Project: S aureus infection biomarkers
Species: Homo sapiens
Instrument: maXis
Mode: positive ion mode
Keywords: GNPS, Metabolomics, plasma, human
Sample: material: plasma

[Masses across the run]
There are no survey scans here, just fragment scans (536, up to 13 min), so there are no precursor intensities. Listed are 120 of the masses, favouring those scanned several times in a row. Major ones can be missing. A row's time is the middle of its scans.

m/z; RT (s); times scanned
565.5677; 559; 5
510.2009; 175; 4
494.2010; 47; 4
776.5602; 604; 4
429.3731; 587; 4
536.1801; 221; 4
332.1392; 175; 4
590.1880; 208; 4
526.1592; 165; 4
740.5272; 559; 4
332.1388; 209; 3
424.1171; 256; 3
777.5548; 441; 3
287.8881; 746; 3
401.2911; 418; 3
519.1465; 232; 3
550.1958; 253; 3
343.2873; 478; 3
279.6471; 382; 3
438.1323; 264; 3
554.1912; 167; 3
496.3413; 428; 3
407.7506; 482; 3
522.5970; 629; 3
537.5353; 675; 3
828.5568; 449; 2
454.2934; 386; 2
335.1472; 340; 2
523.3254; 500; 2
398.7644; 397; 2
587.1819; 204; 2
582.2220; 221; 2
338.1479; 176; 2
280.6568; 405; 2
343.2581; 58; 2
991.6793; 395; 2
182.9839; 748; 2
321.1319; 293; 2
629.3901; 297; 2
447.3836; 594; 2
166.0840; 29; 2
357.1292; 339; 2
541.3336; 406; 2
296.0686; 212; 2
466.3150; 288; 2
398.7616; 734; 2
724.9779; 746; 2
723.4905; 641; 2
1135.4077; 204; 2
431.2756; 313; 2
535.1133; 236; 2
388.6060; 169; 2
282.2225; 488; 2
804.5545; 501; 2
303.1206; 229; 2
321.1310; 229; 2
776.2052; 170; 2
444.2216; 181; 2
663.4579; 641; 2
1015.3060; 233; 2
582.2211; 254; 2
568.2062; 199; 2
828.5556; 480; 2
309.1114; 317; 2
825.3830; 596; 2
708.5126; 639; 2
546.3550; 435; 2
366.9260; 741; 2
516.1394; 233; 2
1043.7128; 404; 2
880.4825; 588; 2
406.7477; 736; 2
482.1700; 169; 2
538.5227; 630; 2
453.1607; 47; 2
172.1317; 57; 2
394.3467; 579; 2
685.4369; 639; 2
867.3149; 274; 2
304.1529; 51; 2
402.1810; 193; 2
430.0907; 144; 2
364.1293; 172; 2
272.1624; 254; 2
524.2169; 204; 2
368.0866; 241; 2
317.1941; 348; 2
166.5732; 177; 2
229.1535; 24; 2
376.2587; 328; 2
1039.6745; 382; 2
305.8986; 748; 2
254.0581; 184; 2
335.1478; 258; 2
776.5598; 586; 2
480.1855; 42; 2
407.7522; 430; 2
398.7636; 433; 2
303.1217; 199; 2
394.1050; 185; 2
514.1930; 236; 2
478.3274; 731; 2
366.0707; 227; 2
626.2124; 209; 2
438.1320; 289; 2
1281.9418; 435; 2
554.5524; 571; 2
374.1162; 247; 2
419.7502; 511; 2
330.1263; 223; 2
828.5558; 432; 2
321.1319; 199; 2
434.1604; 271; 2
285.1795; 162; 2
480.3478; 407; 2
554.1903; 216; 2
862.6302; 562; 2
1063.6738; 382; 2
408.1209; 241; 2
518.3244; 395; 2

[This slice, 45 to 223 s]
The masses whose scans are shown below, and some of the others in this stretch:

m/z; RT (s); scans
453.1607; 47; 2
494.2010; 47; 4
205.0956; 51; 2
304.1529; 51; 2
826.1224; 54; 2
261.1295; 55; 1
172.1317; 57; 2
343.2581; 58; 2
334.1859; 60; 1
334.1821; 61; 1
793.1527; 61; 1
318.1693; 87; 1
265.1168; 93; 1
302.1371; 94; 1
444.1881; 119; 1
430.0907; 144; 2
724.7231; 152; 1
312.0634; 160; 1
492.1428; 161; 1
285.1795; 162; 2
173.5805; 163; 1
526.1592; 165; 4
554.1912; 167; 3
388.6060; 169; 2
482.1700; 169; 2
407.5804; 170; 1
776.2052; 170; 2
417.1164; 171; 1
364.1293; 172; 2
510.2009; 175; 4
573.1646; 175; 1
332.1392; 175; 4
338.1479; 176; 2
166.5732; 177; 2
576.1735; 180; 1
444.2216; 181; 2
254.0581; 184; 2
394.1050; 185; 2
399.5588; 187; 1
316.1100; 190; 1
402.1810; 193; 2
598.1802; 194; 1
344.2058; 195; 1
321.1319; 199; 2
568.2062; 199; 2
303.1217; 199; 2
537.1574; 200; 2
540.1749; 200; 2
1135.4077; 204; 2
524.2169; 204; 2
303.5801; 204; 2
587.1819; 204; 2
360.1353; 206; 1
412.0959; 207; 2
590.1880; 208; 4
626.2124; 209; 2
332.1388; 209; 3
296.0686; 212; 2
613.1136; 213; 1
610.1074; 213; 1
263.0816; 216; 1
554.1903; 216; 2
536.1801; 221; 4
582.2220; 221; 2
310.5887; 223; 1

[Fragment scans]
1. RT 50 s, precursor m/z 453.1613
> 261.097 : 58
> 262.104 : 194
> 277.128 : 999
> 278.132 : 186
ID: C19H25N4O9+; most likely C19H24N4O9 as [M+H]+. No structure assigned. Class: Organooxygen compounds.
Fragment ions: m/z 277.128 C13H17N4O3+

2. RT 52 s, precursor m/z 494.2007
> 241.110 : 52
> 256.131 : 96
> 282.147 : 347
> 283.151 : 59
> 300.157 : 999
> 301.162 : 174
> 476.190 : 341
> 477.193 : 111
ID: C24H32NO10+; most likely C24H31NO10 as [M+H]+. No structure assigned.
Fragment ions: m/z 256.131 C16H18NO2+; m/z 282.147 C18H20NO2+; m/z 300.157 C18H22NO3+; m/z 476.190 C24H30NO9+ loss of H2O

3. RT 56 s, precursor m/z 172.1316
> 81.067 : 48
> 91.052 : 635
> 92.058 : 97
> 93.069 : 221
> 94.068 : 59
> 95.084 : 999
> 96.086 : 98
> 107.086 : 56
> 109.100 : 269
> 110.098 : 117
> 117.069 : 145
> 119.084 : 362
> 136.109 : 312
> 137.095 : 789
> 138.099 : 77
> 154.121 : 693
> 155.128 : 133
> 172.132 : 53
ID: Ion formula C9H18NO2+; adduct and structure open.
Fragment ions: m/z 91.052 C7H7+; m/z 93.069 C7H9+; m/z 95.084 C7H11+ loss of C2H7NO2; m/z 107.086 C8H11+; m/z 109.100 C8H13+ loss of CH5NO2; m/z 119.084 C9H11+ loss of 2 H2O + NH3; m/z 137.095 C9H13O+ loss of H2O + NH3; m/z 154.121 C9H16NO+ loss of H2O; m/z 172.132 precursor

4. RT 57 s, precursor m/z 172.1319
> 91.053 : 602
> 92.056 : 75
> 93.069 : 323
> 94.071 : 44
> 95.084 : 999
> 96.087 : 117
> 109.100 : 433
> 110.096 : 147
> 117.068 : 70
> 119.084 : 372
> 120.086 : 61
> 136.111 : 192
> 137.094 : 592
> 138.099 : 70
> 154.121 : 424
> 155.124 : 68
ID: Ion formula C9H18NO2+; adduct and structure open.
Fragment ions: m/z 91.053 C7H7+; m/z 93.069 C7H9+; m/z 95.084 C7H11+ loss of C2H7NO2; m/z 109.100 C8H13+ loss of CH5NO2; m/z 110.096 C7H12N+ loss of C2H6O2; m/z 119.084 C9H11+ loss of 2 H2O + NH3; m/z 136.111 C9H14N+ loss of 2 H2O; m/z 137.094 C9H13O+ loss of H2O + NH3; m/z 154.121 C9H16NO+ loss of H2O

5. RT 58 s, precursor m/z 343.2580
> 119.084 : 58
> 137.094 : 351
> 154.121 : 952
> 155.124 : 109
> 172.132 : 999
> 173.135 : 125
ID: Ion formula C18H35N2O4+; adduct and structure open.
Fragment ions: m/z 119.084 C9H11+; m/z 137.094 C9H13O+; m/z 154.121 C9H16NO+; m/z 172.132 C9H18NO2+

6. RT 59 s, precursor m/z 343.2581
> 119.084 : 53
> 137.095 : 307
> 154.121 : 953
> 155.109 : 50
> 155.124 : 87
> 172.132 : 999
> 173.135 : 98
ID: Ion formula C18H35N2O4+; adduct and structure open.
Fragment ions: m/z 119.084 C9H11+; m/z 137.095 C9H13O+; m/z 154.121 C9H16NO+; m/z 172.132 C9H18NO2+

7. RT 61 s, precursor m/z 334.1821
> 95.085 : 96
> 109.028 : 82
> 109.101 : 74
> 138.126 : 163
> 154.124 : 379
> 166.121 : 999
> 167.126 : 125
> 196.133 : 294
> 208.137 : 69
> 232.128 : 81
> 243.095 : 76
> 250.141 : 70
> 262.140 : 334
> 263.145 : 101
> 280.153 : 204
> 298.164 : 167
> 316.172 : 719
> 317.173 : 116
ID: C15H28NO7+; most likely C15H27NO7 as [M+H]+. No structure assigned.
Fragment ions: m/z 95.085 C7H11+; m/z 109.028 C6H5O2+; m/z 109.101 C8H13+; m/z 138.126 C9H16N+; m/z 166.121 C10H16NO+; m/z 196.133 C11H18NO2+; m/z 250.141 C14H20NO3+; m/z 262.140 C15H20NO3+; m/z 280.153 C15H22NO4+ loss of 3 H2O; m/z 298.164 C15H24NO5+ loss of 2 H2O; m/z 316.172 C15H26NO6+ loss of H2O

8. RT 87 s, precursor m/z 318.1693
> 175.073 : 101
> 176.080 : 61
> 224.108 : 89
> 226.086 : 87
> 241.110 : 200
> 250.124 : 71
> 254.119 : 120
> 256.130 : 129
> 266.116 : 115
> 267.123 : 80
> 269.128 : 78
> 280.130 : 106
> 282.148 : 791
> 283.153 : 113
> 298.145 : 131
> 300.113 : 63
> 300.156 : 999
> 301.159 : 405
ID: Ion formula C18H24NO4+; adduct and structure open.
Fragment ions: m/z 175.073 C11H11O2+; m/z 256.130 C16H18NO2+ loss of C2H6O2; m/z 266.116 C17H16NO2+; m/z 282.148 C18H20NO2+ loss of 2 H2O; m/z 300.156 C18H22NO3+ loss of H2O

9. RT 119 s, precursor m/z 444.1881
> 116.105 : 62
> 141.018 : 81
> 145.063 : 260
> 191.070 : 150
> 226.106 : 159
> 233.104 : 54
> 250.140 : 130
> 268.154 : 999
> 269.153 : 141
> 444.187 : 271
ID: Tentatively CC(C)NCC(COc1ccc(CC(=O)O)cc1)OC1OC(C(=O)O)C(O)C(O)C1O or a related isomer (C20H29NO10, [M+H]+).
Fragment ions: m/z 116.105 C6H14NO+; m/z 141.018 C6H5O4+; m/z 145.063 C10H9O+; m/z 191.070 C11H11O3+; m/z 226.106 C11H16NO4+; m/z 268.154 C14H22NO4+; m/z 269.153 C18H21O2+; m/z 444.187 precursor

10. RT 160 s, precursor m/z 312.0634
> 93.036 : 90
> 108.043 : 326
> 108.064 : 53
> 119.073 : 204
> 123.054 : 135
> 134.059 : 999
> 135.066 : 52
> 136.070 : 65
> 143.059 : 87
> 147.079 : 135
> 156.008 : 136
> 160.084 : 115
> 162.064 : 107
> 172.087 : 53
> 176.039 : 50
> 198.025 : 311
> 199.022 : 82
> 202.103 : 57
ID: C12H14N3O5S+; most likely C12H13N3O5S as [M+H]+. No structure assigned. Class: Benzene and substituted derivatives.
Fragment ions: m/z 93.036 C3H9OS+; m/z 108.043 C6H6NO+; m/z 123.054 C6H7N2O+; m/z 134.059 C8H8NO+; m/z 143.059 C9H7N2+; m/z 147.079 C10H11O+; m/z 160.084 C9H10N3+; m/z 162.064 C8H8N3O+; m/z 172.087 C10H10N3+

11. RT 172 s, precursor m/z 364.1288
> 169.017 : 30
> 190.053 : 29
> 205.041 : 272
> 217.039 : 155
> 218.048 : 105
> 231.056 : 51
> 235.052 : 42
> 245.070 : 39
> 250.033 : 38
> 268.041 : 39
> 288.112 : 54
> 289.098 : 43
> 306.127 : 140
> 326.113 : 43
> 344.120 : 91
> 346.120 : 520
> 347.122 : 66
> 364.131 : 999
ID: C17H19FN3O5+; most likely C17H18FN3O5 as [M+H]+. No structure assigned. Class: Quinolines and derivatives.
Fragment ions: m/z 205.041 C10H6FN2O2+; m/z 268.041 C15H7FNO3+; m/z 288.112 C15H15FN3O2+ loss of C2H4O3; m/z 289.098 C15H14FN2O3+ loss of C2H5NO2; m/z 344.120 C17H18N3O5+ loss of HF; m/z 346.120 C17H17FN3O4+ loss of H2O; m/z 364.131 precursor

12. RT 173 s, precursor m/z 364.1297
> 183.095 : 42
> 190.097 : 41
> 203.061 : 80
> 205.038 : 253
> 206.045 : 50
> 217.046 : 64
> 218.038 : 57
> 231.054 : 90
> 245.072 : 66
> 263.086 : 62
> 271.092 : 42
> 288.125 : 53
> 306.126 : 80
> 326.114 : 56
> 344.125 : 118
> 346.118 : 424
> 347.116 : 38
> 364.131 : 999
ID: C17H19FN3O5+; most likely C17H18FN3O5 as [M+H]+. No structure assigned.
Fragment ions: m/z 205.038 C10H6FN2O2+; m/z 271.092 C16H15O4+ loss of CH4FN3O; m/z 306.126 C15H17FN3O3+ loss of C2H2O2; m/z 344.125 C17H18N3O5+ loss of HF; m/z 346.118 C17H17FN3O4+ loss of H2O; m/z 364.131 precursor

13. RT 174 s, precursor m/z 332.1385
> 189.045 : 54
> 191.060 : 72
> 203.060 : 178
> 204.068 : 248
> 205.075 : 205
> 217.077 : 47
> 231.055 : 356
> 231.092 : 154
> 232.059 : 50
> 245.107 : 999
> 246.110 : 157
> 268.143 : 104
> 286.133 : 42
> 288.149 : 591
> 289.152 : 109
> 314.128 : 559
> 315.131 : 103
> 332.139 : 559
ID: C17H19FN3O3+; most likely C17H18FN3O3 as [M+H]+. No structure assigned. Class: Quinolines and derivatives.
Fragment ions: m/z 189.045 C10H6FN2O+; m/z 191.060 C10H8FN2O+; m/z 231.055 C12H8FN2O2+; m/z 286.133 C16H17FN3O+ loss of CH2O2; m/z 288.149 C16H19FN3O+ loss of CO2; m/z 314.128 C17H17FN3O2+ loss of H2O; m/z 332.139 precursor

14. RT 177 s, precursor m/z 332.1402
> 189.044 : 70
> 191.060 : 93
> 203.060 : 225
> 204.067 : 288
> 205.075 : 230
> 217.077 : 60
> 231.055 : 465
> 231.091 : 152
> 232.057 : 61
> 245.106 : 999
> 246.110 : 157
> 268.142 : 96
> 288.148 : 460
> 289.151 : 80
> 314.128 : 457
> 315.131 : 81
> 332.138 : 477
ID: C17H19FN3O3+; most likely C17H18FN3O3 as [M+H]+. No structure assigned.
Fragment ions: m/z 189.044 C10H6FN2O+; m/z 191.060 C10H8FN2O+; m/z 231.055 C12H8FN2O2+; m/z 288.148 C16H19FN3O+ loss of CO2; m/z 314.128 C17H17FN3O2+ loss of H2O; m/z 332.138 precursor

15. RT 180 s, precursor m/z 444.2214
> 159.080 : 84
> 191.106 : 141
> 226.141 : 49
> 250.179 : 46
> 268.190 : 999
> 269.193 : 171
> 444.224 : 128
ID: C21H34NO9+; most likely C21H33NO9 as [M+H]+. No structure assigned.
Fragment ions: m/z 159.080 C11H11O+; m/z 191.106 C12H15O2+; m/z 226.141 C12H20NO3+; m/z 250.179 C15H24NO2+; m/z 268.190 C15H26NO3+; m/z 444.224 precursor
Chance of each structure for C21H33NO9 [M+H]+: COCCc1ccc(OCC(CNC(C)C)OC2OC(C(=O)O)C(O)C(O)C2O)cc1 (in silico): 0.22; other: 0.78

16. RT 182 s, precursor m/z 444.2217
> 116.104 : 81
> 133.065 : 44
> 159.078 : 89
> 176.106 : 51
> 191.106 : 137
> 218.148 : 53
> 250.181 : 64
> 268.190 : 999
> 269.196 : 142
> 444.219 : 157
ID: C21H34NO9+; most likely C21H33NO9 as [M+H]+. No structure assigned.
Fragment ions: m/z 133.065 C9H9O+; m/z 159.078 C11H11O+; m/z 176.106 C11H14NO+; m/z 191.106 C12H15O2+; m/z 250.181 C15H24NO2+; m/z 268.190 C15H26NO3+; m/z 444.219 precursor
Chance of each structure for C21H33NO9 [M+H]+: COCCc1ccc(OCC(CNC(C)C)OC2OC(C(=O)O)C(O)C(O)C2O)cc1 (in silico): 0.22; other: 0.78

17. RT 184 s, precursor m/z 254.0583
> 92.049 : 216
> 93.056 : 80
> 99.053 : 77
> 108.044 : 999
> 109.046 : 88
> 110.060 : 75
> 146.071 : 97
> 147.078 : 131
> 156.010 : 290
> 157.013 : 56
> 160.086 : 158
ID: C10H12N3O3S+; most likely C10H11N3O3S as [M+H]+. No structure assigned.
Fragment ions: m/z 92.049 C6H6N+; m/z 99.053 C4H7N2O+; m/z 108.044 C6H6NO+; m/z 110.060 C6H8NO+; m/z 146.071 C8H8N3+; m/z 156.010 C6H6NO2S+ loss of C4H6N2O; m/z 160.086 C9H10N3+ loss of CH2O3S

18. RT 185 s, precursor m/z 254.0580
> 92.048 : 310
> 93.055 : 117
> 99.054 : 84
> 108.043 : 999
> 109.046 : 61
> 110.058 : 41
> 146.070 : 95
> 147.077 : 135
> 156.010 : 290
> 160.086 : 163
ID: C10H12N3O3S+; most likely C10H11N3O3S as [M+H]+. No structure assigned.
Fragment ions: m/z 92.048 C6H6N+; m/z 99.054 C4H7N2O+; m/z 108.043 C6H6NO+; m/z 110.058 C6H8NO+; m/z 146.070 C8H8N3+; m/z 156.010 C6H6NO2S+ loss of C4H6N2O; m/z 160.086 C9H10N3+ loss of CH2O3S

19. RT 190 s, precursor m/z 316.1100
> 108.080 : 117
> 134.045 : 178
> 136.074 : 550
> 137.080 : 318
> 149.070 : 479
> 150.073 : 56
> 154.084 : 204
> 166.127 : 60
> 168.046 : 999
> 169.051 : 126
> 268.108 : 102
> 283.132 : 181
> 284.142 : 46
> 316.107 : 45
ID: Omeprazole 4-desmethylthioether, COc1ccc2nc(SCc3[nH]cc(C)c(=O)c3C)[nH]c2c1; C16H17N3O2S, [M+H]+. No standard was run. Class: Benzimidazoles.
Fragment ions: m/z 108.080 C7H10N+; m/z 136.074 C8H10NO+; m/z 149.070 C8H9N2O+; m/z 154.084 C8H12NO2+; m/z 168.046 C8H10NOS+; m/z 268.108 C15H14N3O2+ loss of CH4S; m/z 316.107 precursor
Chance of each structure for C16H17N3O2S [M+H]+: Omeprazole 4-desmethylthioether, COc1ccc2nc(SCc3[nH]cc(C)c(=O)c3C)[nH]c2c1: 0.91; other: 0.09

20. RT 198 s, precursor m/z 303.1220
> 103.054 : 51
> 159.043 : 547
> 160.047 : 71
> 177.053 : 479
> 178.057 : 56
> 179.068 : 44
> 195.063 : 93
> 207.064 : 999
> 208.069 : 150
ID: mycophenolic acid, COc1c(C)c2c(c(O)c1CC=C(C)CCC(=O)O)C(=O)OC2 or a close isomer (C17H20O6, [M+H-H2O]+).
Fragment ions: m/z 103.054 C8H7+; m/z 159.043 C10H7O2+; m/z 177.053 C10H9O3+; m/z 179.068 C10H11O3+; m/z 195.063 C10H11O4+; m/z 207.064 C11H11O4+ loss of C6H8O
Chance of each structure for C17H20O6 [M+H-H2O]+: mycophenolic acid, COc1c(C)c2c(c(O)c1CC=C(C)CCC(=O)O)C(=O)OC2: 0.44; COc1c(C)c2c(c(O)c1CC=C(C)CCC(=O)O)CC(=O)O2: 0.03; other: 0.53

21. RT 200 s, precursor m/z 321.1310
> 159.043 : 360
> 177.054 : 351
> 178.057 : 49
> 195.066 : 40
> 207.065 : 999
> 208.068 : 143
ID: Comes out with scan 20, and the two masses fit one molecule, C17H20O6, as [M+H-H2O]+ there and [M+H]+ here. Likely mycophenolic acid, COc1c(C)c2c(c(O)c1CC=C(C)CCC(=O)O)C(=O)OC2 or a close isomer (C17H20O6, [M+H]+).
Fragment ions: m/z 159.043 C10H7O2+; m/z 177.054 C10H9O3+; m/z 195.066 C10H11O4+; m/z 207.065 C11H11O4+
Chance of each structure for C17H20O6 [M+H]+: mycophenolic acid, COc1c(C)c2c(c(O)c1CC=C(C)CCC(=O)O)C(=O)OC2: 0.41; other: 0.59

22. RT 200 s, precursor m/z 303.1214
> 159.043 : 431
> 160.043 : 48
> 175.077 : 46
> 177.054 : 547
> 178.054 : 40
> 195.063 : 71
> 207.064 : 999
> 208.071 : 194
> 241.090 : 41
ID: mycophenolic acid, COc1c(C)c2c(c(O)c1CC=C(C)CCC(=O)O)C(=O)OC2 or a close isomer (C17H20O6, [M+H-H2O]+). Class: Isocoumarans.
Fragment ions: m/z 159.043 C10H7O2+; m/z 177.054 C10H9O3+; m/z 195.063 C10H11O4+; m/z 207.064 C11H11O4+ loss of C6H8O
Chance of each structure for C17H20O6 [M+H-H2O]+: mycophenolic acid, COc1c(C)c2c(c(O)c1CC=C(C)CCC(=O)O)C(=O)OC2: 0.43; COc1c(C)c2c(c(O)c1CC=C(C)CCC(=O)O)CC(=O)O2: 0.03; other: 0.54

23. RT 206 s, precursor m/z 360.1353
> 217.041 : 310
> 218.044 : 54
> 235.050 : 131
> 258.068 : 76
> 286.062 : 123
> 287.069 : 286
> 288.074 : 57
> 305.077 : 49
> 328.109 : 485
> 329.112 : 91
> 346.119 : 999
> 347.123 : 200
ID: Likely rabeprazole, COCCCOc1ccnc(C[S+]([O-])c2nc3ccccc3[nH]2)c1C (C18H21N3O3S, [M+H]+). A better scan would help confirm this.
Fragment ions: m/z 217.041 C11H9N2OS+; m/z 235.050 C11H11N2O2S+; m/z 258.068 C13H12N3OS+; m/z 286.062 C14H12N3O2S+ loss of C4H10O; m/z 287.069 C16H15O3S+ loss of C2H7N3; m/z 328.109 C17H18N3O2S+ loss of CH4O; m/z 346.119 C17H20N3O3S+ loss of CH2
Chance of each structure for C18H21N3O3S [M+H]+: rabeprazole, COCCCOc1ccnc(C[S+]([O-])c2nc3ccccc3[nH]2)c1C: 0.85; other: 0.15

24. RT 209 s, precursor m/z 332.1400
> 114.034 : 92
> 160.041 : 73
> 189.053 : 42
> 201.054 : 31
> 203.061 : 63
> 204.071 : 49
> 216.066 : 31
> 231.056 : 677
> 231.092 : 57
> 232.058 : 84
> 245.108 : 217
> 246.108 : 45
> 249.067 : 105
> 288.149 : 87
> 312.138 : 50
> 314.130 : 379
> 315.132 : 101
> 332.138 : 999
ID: C17H19FN3O3+; most likely C17H18FN3O3 as [M+H]+. No structure assigned. Class: Quinolines and derivatives.
Fragment ions: m/z 189.053 C11H9O3+; m/z 201.054 C12H9O3+; m/z 216.066 C12H10NO3+; m/z 231.056 C12H8FN2O2+; m/z 246.108 C14H16NO3+ loss of C3H3FN2; m/z 288.149 C16H19FN3O+ loss of CO2; m/z 314.130 C17H17FN3O2+ loss of H2O; m/z 332.138 precursor

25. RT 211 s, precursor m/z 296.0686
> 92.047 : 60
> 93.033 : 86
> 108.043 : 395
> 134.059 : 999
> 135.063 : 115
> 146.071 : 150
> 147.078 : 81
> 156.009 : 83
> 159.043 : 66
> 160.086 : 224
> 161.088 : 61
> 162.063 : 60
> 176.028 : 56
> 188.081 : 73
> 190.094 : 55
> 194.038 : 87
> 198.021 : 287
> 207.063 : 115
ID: Acetyl-sulfamethoxazole, CC(=O)Nc1ccc(S(=O)(=O)Nc2cc(C)on2)cc1; C12H13N3O4S, [M+H]+. No standard was run.
Fragment ions: m/z 92.047 C6H6N+; m/z 93.033 C6H5O+; m/z 108.043 C6H6NO+; m/z 134.059 C8H8NO+; m/z 146.071 C8H8N3+; m/z 156.009 C6H6NO2S+; m/z 159.043 C10H7O2+; m/z 160.086 C9H10N3+; m/z 188.081 C10H10N3O+; m/z 190.094 C10H12N3O+; m/z 198.021 C8H8NO3S+ loss of C4H6N2O; m/z 207.063 C11H11O4+ loss of CH3N3S
Chance of each structure for C12H13N3O4S [M+H]+: Acetyl-sulfamethoxazole, CC(=O)Nc1ccc(S(=O)(=O)Nc2cc(C)on2)cc1: 0.94; other: 0.06

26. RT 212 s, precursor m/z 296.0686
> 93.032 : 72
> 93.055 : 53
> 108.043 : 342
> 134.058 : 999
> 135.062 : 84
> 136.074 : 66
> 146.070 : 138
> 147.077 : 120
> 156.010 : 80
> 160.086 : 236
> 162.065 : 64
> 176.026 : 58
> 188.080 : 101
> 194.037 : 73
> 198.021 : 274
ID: Acetyl-sulfamethoxazole, CC(=O)Nc1ccc(S(=O)(=O)Nc2cc(C)on2)cc1; C12H13N3O4S, [M+H]+. No standard was run.
Fragment ions: m/z 93.032 C6H5O+; m/z 93.055 C3H9O3+; m/z 108.043 C6H6NO+; m/z 134.058 C8H8NO+; m/z 136.074 C8H10NO+; m/z 146.070 C8H8N3+; m/z 156.010 C6H6NO2S+; m/z 160.086 C9H10N3+; m/z 162.065 C8H8N3O+; m/z 176.026 C8H6N3S+; m/z 188.080 C10H10N3O+; m/z 194.037 C8H8N3OS+; m/z 198.021 C8H8NO3S+ loss of C4H6N2O
Chance of each structure for C12H13N3O4S [M+H]+: Acetyl-sulfamethoxazole, CC(=O)Nc1ccc(S(=O)(=O)Nc2cc(C)on2)cc1: 0.96; other: 0.04

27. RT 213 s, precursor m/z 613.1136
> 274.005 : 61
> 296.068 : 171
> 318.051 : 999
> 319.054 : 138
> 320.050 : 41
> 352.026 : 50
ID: Appears at about the same time as scan 25, and the two masses fit one molecule, C12H13N3O4S, as [M+H]+ there and [2M+Na]+ here. The ion is then C24H26N6NaO8S2+.

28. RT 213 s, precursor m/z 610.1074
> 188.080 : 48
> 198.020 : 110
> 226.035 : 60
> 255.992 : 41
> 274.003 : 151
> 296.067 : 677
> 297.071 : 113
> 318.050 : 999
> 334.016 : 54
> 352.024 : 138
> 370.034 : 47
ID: Tentative composition C26H28NO12S2+. This ion alone may not settle the call.
Fragment ions: m/z 198.020 C8H8NO3S+

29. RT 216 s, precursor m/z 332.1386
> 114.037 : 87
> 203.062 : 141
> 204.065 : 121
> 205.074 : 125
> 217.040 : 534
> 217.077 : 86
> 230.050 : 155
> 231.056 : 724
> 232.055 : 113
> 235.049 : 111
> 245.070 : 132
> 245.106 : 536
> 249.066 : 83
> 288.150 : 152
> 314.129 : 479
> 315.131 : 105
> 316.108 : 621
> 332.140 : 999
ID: C17H19FN3O3+; most likely C17H18FN3O3 as [M+H]+. No structure assigned.
Fragment ions: m/z 203.062 C11H8FN2O+; m/z 204.065 C11H10NO3+; m/z 217.040 C11H6FN2O2+; m/z 217.077 C12H10FN2O+; m/z 231.056 C12H8FN2O2+; m/z 235.049 C11H8FN2O3+ loss of C6H11N; m/z 245.070 C13H10FN2O2+ loss of C4H9NO; m/z 288.150 C16H19FN3O+ loss of CO2; m/z 314.129 C17H17FN3O2+ loss of H2O; m/z 316.108 C16H15FN3O3+ loss of CH4; m/z 332.140 precursor

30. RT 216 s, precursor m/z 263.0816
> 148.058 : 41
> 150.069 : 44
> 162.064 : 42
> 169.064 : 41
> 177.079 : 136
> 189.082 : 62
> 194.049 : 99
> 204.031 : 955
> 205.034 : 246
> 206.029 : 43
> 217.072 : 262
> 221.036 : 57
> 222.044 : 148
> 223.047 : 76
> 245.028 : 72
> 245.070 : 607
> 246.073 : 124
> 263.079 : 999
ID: C13H12FN2O3+; most likely C13H11FN2O3 as [M+H]+. No structure assigned.
Fragment ions: m/z 150.069 C9H9FN+; m/z 189.082 C11H10FN2+ loss of C2H2O3; m/z 221.036 C10H6FN2O3+ loss of C3H6; m/z 245.070 C13H10FN2O2+ loss of H2O; m/z 263.079 precursor
Chance of each structure for C13H11FN2O3 [M+H]+: Nc1cc2c(cc1F)c(=O)c(C(=O)O)cn2C1CC1: 0.38; other: 0.62

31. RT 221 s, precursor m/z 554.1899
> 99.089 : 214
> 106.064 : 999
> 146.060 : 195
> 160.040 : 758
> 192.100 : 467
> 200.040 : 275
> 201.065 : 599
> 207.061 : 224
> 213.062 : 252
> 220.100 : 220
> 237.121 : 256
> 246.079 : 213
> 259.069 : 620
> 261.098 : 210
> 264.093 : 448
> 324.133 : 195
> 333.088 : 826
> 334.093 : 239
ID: Ion formula C23H32N5O9S+; adduct and structure open. This ion alone may not settle the call.
Fragment ions: m/z 106.064 C7H8N+; m/z 146.060 C9H8NO+; m/z 192.100 C11H14NO2+; m/z 207.061 C6H11N2O6+; m/z 264.093 C7H14N5O6+

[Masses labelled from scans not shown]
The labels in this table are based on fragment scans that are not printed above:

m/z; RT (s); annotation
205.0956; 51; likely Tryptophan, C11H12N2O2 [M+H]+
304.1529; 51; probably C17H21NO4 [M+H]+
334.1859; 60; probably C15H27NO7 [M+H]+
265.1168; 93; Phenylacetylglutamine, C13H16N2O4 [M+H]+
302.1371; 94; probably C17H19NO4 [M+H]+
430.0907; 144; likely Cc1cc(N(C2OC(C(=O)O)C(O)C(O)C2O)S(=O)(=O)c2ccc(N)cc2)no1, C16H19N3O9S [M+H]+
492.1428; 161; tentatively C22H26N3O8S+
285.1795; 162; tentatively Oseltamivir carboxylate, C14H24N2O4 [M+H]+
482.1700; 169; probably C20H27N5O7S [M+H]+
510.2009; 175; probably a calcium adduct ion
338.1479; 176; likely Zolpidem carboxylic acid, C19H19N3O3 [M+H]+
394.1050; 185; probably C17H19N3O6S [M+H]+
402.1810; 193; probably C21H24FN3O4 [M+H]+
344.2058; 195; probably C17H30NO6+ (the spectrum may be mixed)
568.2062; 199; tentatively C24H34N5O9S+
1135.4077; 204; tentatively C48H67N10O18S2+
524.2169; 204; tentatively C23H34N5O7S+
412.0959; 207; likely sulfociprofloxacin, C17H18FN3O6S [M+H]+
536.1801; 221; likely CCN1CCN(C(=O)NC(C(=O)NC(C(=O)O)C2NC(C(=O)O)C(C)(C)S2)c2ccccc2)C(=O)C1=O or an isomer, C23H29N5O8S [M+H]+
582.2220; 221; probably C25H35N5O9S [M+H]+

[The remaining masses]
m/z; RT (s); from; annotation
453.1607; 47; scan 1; probably C19H24N4O9 [M+H]+
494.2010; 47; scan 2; probably C24H31NO10 [M+H]+
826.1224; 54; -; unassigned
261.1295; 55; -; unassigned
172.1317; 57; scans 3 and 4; C9H18NO2+
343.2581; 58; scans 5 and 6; C18H35N2O4+
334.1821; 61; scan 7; probably C15H27NO7 [M+H]+
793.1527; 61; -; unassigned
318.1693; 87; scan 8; C18H24NO4+
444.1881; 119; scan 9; tentatively CC(C)NCC(COc1ccc(CC(=O)O)cc1)OC1OC(C(=O)O)C(O)C(O)C1O or an isomer, C20H29NO10 [M+H]+
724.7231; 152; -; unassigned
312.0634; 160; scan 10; probably C12H13N3O5S [M+H]+
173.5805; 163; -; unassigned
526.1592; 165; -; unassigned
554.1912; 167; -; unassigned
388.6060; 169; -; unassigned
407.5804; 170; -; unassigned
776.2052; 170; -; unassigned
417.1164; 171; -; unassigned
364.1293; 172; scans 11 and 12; probably C17H18FN3O5 [M+H]+
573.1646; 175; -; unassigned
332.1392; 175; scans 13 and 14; probably C17H18FN3O3 [M+H]+
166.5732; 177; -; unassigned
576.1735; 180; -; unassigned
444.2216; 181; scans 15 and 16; probably C21H33NO9 [M+H]+
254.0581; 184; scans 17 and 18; probably C10H11N3O3S [M+H]+
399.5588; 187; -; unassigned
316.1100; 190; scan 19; Omeprazole 4-desmethylthioether, C16H17N3O2S [M+H]+
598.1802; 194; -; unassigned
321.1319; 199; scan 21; likely mycophenolic acid or an isomer, C17H20O6 [M+H]+
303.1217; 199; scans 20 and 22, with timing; probably [M+H-H2O]+ of the molecule that gives 321.1319 (likely mycophenolic acid or an isomer)
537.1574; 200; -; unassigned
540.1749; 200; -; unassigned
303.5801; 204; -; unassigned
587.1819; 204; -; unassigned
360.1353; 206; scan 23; likely rabeprazole, C18H21N3O3S [M+H]+
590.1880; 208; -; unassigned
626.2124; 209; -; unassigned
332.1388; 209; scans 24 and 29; probably C17H18FN3O3 [M+H]+
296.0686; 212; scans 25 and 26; Acetyl-sulfamethoxazole, C12H13N3O4S [M+H]+
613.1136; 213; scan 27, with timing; probably [2M+Na]+ of the molecule that gives 296.0686 (Acetyl-sulfamethoxazole)
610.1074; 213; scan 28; tentatively C26H28NO12S2+
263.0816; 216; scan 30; probably C13H11FN2O3 [M+H]+
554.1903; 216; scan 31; probably C23H32N5O9S+
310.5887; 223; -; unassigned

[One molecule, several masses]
- At 199 s, 2 masses probably come from one molecule, likely mycophenolic acid or an isomer (C17H20O6): 321.1319 [M+H]+ and 303.1217 [M+H-H2O]+.
- At 212 s, 2 masses probably come from one molecule, Acetyl-sulfamethoxazole (C12H13N3O4S): 296.0686 [M+H]+ and 613.1136 [2M+Na]+.